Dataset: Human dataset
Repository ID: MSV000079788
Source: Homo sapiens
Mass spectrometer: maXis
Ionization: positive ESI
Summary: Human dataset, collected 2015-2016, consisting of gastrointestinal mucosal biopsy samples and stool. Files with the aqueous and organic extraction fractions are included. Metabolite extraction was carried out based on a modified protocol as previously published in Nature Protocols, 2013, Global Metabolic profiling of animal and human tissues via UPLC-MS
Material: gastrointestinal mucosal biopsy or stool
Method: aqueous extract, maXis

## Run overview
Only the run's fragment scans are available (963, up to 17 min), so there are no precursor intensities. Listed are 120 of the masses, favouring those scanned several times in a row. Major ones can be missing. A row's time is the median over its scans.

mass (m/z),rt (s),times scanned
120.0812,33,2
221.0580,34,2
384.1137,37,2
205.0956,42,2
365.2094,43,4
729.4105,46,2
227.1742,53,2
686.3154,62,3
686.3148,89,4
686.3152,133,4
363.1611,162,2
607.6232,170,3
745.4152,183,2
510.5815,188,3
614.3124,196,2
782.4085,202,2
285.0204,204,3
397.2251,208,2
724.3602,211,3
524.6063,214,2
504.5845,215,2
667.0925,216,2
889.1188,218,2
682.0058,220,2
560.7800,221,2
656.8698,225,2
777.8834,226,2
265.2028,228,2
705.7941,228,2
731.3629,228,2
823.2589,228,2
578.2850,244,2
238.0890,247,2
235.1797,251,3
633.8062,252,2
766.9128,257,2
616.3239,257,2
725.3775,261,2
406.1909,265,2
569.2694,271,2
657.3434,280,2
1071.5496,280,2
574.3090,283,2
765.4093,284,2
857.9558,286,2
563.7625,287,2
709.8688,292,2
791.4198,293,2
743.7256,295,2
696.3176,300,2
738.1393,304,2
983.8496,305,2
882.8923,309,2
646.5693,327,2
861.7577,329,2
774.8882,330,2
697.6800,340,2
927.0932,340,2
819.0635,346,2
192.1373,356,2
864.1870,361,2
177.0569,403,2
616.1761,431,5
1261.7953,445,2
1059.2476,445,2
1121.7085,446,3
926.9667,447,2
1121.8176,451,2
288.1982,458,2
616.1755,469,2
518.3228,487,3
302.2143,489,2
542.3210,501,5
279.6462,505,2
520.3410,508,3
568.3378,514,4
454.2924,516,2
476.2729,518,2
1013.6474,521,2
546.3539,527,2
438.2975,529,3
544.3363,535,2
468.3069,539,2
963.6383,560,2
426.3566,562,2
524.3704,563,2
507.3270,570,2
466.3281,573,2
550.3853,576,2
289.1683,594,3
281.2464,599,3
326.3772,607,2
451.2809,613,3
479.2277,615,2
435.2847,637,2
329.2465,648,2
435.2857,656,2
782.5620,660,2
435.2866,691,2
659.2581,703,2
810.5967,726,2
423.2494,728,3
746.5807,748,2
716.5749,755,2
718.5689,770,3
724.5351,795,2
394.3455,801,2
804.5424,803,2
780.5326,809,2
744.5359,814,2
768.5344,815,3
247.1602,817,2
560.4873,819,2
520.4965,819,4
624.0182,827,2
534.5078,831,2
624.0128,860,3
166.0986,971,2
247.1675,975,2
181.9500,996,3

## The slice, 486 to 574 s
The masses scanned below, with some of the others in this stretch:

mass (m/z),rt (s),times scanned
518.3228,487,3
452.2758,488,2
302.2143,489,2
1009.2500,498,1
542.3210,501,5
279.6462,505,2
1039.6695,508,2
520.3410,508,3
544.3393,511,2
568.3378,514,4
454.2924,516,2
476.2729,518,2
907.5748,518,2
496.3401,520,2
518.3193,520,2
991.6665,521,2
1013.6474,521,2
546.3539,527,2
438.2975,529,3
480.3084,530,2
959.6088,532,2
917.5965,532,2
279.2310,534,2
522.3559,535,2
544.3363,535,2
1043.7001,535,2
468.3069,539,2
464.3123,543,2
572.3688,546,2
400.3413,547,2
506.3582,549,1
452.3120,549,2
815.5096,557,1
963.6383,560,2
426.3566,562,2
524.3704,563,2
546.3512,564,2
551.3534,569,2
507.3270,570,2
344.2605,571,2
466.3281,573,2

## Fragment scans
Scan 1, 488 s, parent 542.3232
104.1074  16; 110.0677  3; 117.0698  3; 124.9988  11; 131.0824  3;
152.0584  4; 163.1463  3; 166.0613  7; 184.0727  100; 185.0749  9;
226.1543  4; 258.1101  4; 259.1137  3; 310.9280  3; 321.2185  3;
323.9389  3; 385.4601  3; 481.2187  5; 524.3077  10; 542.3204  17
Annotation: Likely the lipid LPC 20:5 (C28H48NO7P, [M+H]+).
Assigned peaks: 542.3204 C28H49NO7P+ (precursor) | 184.0727 C5H15NO4P+ | 166.0613 C5H13NO3P+ | 124.9988 C2H6O4P+ | 104.1074 C5H14NO+

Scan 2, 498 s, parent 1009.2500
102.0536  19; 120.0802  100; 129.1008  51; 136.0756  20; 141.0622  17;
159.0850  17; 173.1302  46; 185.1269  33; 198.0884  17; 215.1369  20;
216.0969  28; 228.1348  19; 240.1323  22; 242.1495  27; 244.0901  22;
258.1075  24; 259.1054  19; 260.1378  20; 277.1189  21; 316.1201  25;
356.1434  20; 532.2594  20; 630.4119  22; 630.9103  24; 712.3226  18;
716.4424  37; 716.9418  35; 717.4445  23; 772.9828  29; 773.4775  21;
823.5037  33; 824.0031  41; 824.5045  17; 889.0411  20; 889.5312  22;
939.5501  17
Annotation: Small ions: 136.0756 C8H10NO+. Commonly read as 136.0756 (tyrosine immonium), though other structures fit. No confident formula. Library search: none.

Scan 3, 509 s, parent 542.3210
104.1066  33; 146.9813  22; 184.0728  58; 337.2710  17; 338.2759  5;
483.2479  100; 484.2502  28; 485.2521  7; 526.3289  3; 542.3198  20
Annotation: Likely the lipid LPC 18:2 (C26H50NO7P, [M+Na]+).
Assigned peaks: 542.3198 C26H50NNaO7P+ (precursor) | 483.2479 C23H41NaO7P+ (loss of C3H9N) | 146.9813 C2H5NaO4P+ | 104.1066 C5H14NO+

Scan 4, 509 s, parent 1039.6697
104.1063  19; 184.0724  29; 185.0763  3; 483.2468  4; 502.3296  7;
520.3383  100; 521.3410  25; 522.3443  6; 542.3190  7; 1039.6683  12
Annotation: Tentative composition C52H101N2O14P2+. Much of the strong signal is not assigned to this ion.

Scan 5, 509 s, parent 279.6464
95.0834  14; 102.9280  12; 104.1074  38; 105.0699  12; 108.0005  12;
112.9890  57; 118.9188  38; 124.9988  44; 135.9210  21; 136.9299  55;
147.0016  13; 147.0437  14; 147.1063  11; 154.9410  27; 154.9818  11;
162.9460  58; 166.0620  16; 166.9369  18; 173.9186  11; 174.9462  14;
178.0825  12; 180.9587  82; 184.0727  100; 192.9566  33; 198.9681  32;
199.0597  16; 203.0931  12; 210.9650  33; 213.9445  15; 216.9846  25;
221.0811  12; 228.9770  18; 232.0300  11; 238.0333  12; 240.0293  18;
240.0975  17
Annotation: No confident formula. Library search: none.

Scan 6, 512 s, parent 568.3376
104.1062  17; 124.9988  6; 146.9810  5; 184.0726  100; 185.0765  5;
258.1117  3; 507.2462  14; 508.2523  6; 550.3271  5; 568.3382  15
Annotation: Likely the lipid LPC 22:6 (C30H50NO7P, [M+H]+).
Assigned peaks: 568.3382 C30H51NO7P+ (precursor) | 550.3271 C30H49NO6P+ (loss of H2O) | 184.0726 C5H15NO4P+ | 124.9988 C2H6O4P+ | 104.1062 C5H14NO+

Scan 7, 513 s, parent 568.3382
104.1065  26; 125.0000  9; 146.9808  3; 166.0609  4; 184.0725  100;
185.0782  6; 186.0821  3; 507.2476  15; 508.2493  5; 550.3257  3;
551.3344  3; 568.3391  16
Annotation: Likely the lipid LPC 22:6 (C30H50NO7P, [M+H]+).
Assigned peaks: 568.3391 C30H51NO7P+ (precursor) | 184.0725 C5H15NO4P+ | 125.0000 C2H6O4P+ | 104.1065 C5H14NO+

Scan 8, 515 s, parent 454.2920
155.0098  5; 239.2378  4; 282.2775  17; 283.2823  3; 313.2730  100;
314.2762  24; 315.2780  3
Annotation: [M+H]+ of LPE 16:0, C21H44NO7P (rule-based lipid annotation). The spectrum gives chain length, not branching or attachment site.
Assigned peaks: 313.2730 C19H37O3+ (loss of C2H8NO4P) | 282.2775 C18H36NO+ (loss of C3H9O6P) | 155.0098 C3H8O5P+

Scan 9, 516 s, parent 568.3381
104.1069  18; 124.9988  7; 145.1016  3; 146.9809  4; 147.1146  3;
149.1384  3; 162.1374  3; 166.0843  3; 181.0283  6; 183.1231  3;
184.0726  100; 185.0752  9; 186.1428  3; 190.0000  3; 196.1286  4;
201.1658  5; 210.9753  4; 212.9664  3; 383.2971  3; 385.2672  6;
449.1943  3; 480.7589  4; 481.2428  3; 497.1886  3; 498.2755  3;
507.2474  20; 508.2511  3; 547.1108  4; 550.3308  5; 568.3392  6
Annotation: Likely the lipid LPC 22:6 (C30H50NO7P, [M+H]+).
Assigned peaks: 568.3392 C30H51NO7P+ (precursor) | 550.3308 C30H49NO6P+ (loss of H2O) | 184.0726 C5H15NO4P+ | 124.9988 C2H6O4P+ | 104.1069 C5H14NO+

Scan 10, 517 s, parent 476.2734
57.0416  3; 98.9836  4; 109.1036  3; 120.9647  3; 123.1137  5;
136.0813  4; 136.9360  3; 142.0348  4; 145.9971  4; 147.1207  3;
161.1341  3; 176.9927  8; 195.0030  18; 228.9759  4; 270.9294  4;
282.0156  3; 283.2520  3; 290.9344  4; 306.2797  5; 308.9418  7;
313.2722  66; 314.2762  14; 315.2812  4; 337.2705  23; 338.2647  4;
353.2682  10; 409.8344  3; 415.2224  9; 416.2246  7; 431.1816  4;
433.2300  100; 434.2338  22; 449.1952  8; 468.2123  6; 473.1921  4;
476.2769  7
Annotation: Comes out with scan 8, and the two masses fit one molecule, C21H44NO7P, as [M+H]+ there and [M+Na]+ here. Likely the lipid LPE 16:0 (C21H44NO7P, [M+Na]+).
Assigned peaks: 476.2769 C21H44NNaO7P+ (precursor) | 433.2300 C19H39NaO7P+ (loss of C2H5N) | 415.2224 C19H37NaO6P+ (loss of C2H7NO) | 337.2705 C19H38NaO3+ (loss of C2H6NO4P) | 313.2722 C19H37O3+ (loss of C2H7NNaO4P) | 306.2797 C20H36NO+ | 195.0030 C3H9NaO6P+ | 176.9927 C3H7NaO5P+ | 145.9971 C2H6NNaO3P+

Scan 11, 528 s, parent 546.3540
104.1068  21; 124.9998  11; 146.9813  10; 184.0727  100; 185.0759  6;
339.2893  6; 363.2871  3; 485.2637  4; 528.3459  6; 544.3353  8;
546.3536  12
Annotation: Tentatively the lipid LPC 20:3 (C28H52NO7P, [M+H]+).
Assigned peaks: 546.3536 C28H53NO7P+ (precursor) | 528.3459 C28H51NO6P+ (loss of H2O) | 339.2893 C21H39O3+ | 184.0727 C5H15NO4P+ | 124.9998 C2H6O4P+ | 104.1068 C5H14NO+

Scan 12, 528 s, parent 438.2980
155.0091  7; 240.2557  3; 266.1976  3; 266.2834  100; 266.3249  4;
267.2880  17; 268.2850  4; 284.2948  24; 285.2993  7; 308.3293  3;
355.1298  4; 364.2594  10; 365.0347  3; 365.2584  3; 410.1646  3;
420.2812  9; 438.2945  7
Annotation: Likely the lipid LPE O-16:1 (C21H44NO6P, [M+H]+). This scan alone may not settle the call.
Assigned peaks: 438.2945 C21H45NO6P+ (precursor) | 364.2594 C18H39NO4P+ (loss of C3H6O2) | 284.2948 C18H38NO+ (loss of C3H7O5P) | 266.2834 C18H36N+ (loss of C3H9O6P) | 155.0091 C3H8O5P+

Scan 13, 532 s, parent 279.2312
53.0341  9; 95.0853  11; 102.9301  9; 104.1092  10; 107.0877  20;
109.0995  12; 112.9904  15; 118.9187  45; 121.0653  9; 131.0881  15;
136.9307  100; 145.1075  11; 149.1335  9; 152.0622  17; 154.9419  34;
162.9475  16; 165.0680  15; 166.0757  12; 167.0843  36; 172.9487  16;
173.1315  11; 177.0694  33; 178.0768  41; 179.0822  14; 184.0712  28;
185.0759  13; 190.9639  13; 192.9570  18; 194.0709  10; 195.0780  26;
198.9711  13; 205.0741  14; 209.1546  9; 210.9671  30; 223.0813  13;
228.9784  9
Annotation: The ion is C18H31O2+. This scan alone may not settle the call. Much of the strong signal is not assigned to this ion.

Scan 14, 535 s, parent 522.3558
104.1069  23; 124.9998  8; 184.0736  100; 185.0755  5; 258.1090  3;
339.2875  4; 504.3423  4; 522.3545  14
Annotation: [M+H]+ of LPC 18:1, C26H52NO7P (rule-based lipid annotation).
Assigned peaks: 522.3545 C26H53NO7P+ (precursor) | 504.3423 C26H51NO6P+ (loss of H2O) | 339.2875 C21H39O3+ (loss of C5H14NO4P) | 184.0736 C5H15NO4P+ | 124.9998 C2H6O4P+ | 104.1069 C5H14NO+

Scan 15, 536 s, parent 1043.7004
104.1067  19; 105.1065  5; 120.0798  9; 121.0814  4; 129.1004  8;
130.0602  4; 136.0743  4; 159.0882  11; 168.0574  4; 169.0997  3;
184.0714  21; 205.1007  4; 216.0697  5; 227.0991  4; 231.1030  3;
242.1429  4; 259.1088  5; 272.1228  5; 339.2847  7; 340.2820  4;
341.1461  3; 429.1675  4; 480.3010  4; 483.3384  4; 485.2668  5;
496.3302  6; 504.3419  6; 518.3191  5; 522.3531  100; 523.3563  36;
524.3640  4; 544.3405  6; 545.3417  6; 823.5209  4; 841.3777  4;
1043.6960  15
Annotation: Appears at about the same time as scan 14, and the two masses fit one molecule, C26H52NO7P, as [M+H]+ there and [2M+H]+ here. The ion is then C52H105N2O14P2+.

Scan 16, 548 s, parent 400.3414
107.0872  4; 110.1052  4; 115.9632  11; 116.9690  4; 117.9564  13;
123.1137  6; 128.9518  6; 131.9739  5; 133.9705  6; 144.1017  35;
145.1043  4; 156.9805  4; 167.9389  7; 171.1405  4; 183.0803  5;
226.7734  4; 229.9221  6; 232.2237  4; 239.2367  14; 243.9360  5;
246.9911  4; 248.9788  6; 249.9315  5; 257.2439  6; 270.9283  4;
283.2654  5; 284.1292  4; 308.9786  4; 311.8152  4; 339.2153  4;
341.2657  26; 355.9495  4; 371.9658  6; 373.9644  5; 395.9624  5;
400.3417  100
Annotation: The ion is C23H46NO4+.

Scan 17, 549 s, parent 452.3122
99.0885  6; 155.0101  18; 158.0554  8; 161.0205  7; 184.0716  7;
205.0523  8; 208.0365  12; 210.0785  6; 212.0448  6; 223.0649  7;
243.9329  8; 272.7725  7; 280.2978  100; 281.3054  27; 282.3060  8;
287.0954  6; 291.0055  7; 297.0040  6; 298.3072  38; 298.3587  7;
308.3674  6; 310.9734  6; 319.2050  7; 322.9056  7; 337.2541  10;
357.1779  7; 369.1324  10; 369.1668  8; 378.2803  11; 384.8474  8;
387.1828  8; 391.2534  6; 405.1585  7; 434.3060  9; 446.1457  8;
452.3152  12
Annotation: Tentative composition C22H47NO6P+.
Assigned peaks: 452.3152 C22H47NO6P+ (precursor) | 280.2978 C19H38N+ (loss of C3H9O6P) | 208.0365 C6H11NO5P+ | 161.0205 C2H10O6P+ | 155.0101 C3H8O5P+

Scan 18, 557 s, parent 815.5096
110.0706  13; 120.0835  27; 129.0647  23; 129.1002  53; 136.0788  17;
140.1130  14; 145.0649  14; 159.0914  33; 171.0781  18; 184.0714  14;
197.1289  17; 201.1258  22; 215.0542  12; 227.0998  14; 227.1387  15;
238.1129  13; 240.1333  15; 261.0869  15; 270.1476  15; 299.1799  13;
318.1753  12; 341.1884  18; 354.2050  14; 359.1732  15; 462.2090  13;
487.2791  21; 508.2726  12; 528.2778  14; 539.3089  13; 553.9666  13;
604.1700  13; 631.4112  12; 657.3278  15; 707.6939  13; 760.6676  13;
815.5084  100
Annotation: Small ions: 159.0914 C10H11N2+, 129.0647 C5H9N2O2+, 110.0706 C5H8N3+. Commonly read as 159.0914 (tryptophan immonium), 110.0706 (histidine immonium), though other structures fit. No confident formula. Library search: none.

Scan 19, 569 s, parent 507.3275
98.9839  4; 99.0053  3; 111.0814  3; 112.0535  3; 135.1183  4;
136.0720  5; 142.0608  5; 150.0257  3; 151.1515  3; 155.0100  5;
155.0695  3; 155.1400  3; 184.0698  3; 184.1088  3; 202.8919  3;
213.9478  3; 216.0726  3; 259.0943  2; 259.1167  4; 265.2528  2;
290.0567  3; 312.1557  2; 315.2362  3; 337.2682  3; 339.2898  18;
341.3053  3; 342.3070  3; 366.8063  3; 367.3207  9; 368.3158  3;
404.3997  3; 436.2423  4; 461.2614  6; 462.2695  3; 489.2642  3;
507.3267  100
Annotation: Losses from the precursor: C2H7N to 462.2695. No confident formula. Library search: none.

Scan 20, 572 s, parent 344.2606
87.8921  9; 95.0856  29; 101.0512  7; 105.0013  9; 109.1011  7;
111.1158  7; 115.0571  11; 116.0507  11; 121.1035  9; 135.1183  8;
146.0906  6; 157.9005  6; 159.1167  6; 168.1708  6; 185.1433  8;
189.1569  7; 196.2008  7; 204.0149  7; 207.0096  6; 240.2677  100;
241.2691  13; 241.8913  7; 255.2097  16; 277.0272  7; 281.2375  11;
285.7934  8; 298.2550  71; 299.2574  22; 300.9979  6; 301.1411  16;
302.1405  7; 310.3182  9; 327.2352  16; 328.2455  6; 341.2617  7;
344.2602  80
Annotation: Tentative composition C19H38NO2S+.
Assigned peaks: 344.2602 C19H38NO2S+ (precursor) | 327.2352 C19H35O2S+ (loss of NH3) | 298.2550 C18H36NS+ (loss of CH2O2) | 240.2677 C16H34N+ (loss of C3H4O2S) | 159.1167 C12H15+ | 115.0571 C6H11S+ | 111.1158 C8H15+ | 109.1011 C8H13+ | 95.0856 C7H11+

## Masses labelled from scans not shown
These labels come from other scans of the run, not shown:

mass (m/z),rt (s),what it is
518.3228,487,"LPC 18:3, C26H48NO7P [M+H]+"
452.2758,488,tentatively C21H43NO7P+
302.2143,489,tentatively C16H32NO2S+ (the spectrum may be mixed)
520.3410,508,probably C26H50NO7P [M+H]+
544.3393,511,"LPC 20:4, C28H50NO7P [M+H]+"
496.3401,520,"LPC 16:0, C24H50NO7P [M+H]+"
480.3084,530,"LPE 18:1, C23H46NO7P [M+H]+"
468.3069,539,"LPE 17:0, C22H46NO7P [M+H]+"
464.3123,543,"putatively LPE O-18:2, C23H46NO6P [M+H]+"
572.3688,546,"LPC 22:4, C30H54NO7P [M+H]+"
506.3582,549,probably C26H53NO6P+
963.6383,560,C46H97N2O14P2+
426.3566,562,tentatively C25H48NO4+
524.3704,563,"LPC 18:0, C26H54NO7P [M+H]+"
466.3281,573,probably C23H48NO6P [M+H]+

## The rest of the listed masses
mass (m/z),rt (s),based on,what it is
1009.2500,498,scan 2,unknown
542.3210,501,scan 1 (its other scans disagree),"likely LPC 20:5, C28H48NO7P [M+H]+"
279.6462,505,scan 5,unknown
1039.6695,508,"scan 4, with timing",probably [2M+H]+ of the molecule that gives 520.3410 (C26H50NO7P)
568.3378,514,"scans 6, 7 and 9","likely LPC 22:6, C30H50NO7P [M+H]+"
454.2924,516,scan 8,"LPE 16:0, C21H44NO7P [M+H]+"
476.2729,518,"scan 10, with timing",probably [M+Na]+ of the molecule that gives 454.2924 (LPE 16:0)
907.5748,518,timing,probably [2M+H]+ of the molecule that gives 454.2924 (LPE 16:0)
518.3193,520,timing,probably [M+Na]+ of the molecule that gives 496.3401 (LPC 16:0)
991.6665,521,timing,probably [2M+H]+ of the molecule that gives 496.3401 (LPC 16:0)
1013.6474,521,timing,probably [2M+Na]+ of the molecule that gives 496.3401 (LPC 16:0)
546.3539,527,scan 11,"tentatively LPC 20:3, C28H52NO7P [M+H]+"
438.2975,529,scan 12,"likely LPE O-16:1, C21H44NO6P [M+H]+"
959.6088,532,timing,probably [2M+H]+ of the molecule that gives 480.3084 (LPE 18:1)
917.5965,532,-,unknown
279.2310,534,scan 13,probably C18H31O2+ (the spectrum may be mixed)
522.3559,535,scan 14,"LPC 18:1, C26H52NO7P [M+H]+"
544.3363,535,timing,probably [M+Na]+ of the molecule that gives 522.3559 (LPC 18:1)
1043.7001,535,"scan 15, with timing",probably [2M+H]+ of the molecule that gives 522.3559 (LPC 18:1)
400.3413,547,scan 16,probably C23H46NO4+
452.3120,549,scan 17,tentatively C22H47NO6P+
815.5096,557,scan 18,unknown
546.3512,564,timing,probably [M+Na]+ of the molecule that gives 524.3704 (LPC 18:0)
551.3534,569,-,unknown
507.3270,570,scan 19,unknown
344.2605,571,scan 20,tentatively C19H38NO2S+

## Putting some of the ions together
- At 508 s, 2 masses probably come from one molecule, C26H50NO7P: 520.3410 [M+H]+ and 1039.6695 [2M+H]+.
- At 516 s, 3 masses probably come from one molecule, LPE 16:0 (C21H44NO7P): 454.2924 [M+H]+, 476.2729 [M+Na]+ and 907.5748 [2M+H]+.
- At 520 s, 4 masses probably come from one molecule, LPC 16:0 (C24H50NO7P): 496.3401 [M+H]+, 518.3193 [M+Na]+, 991.6665 [2M+H]+ and 1013.6474 [2M+Na]+.
- At 530 s, 2 masses probably come from one molecule, LPE 18:1 (C23H46NO7P): 480.3084 [M+H]+ and 959.6088 [2M+H]+.
- At 535 s, 3 masses probably come from one molecule, LPC 18:1 (C26H52NO7P): 522.3559 [M+H]+, 544.3363 [M+Na]+ and 1043.7001 [2M+H]+.
- At 563 s, 2 masses probably come from one molecule, LPC 18:0 (C26H54NO7P): 524.3704 [M+H]+ and 546.3512 [M+Na]+.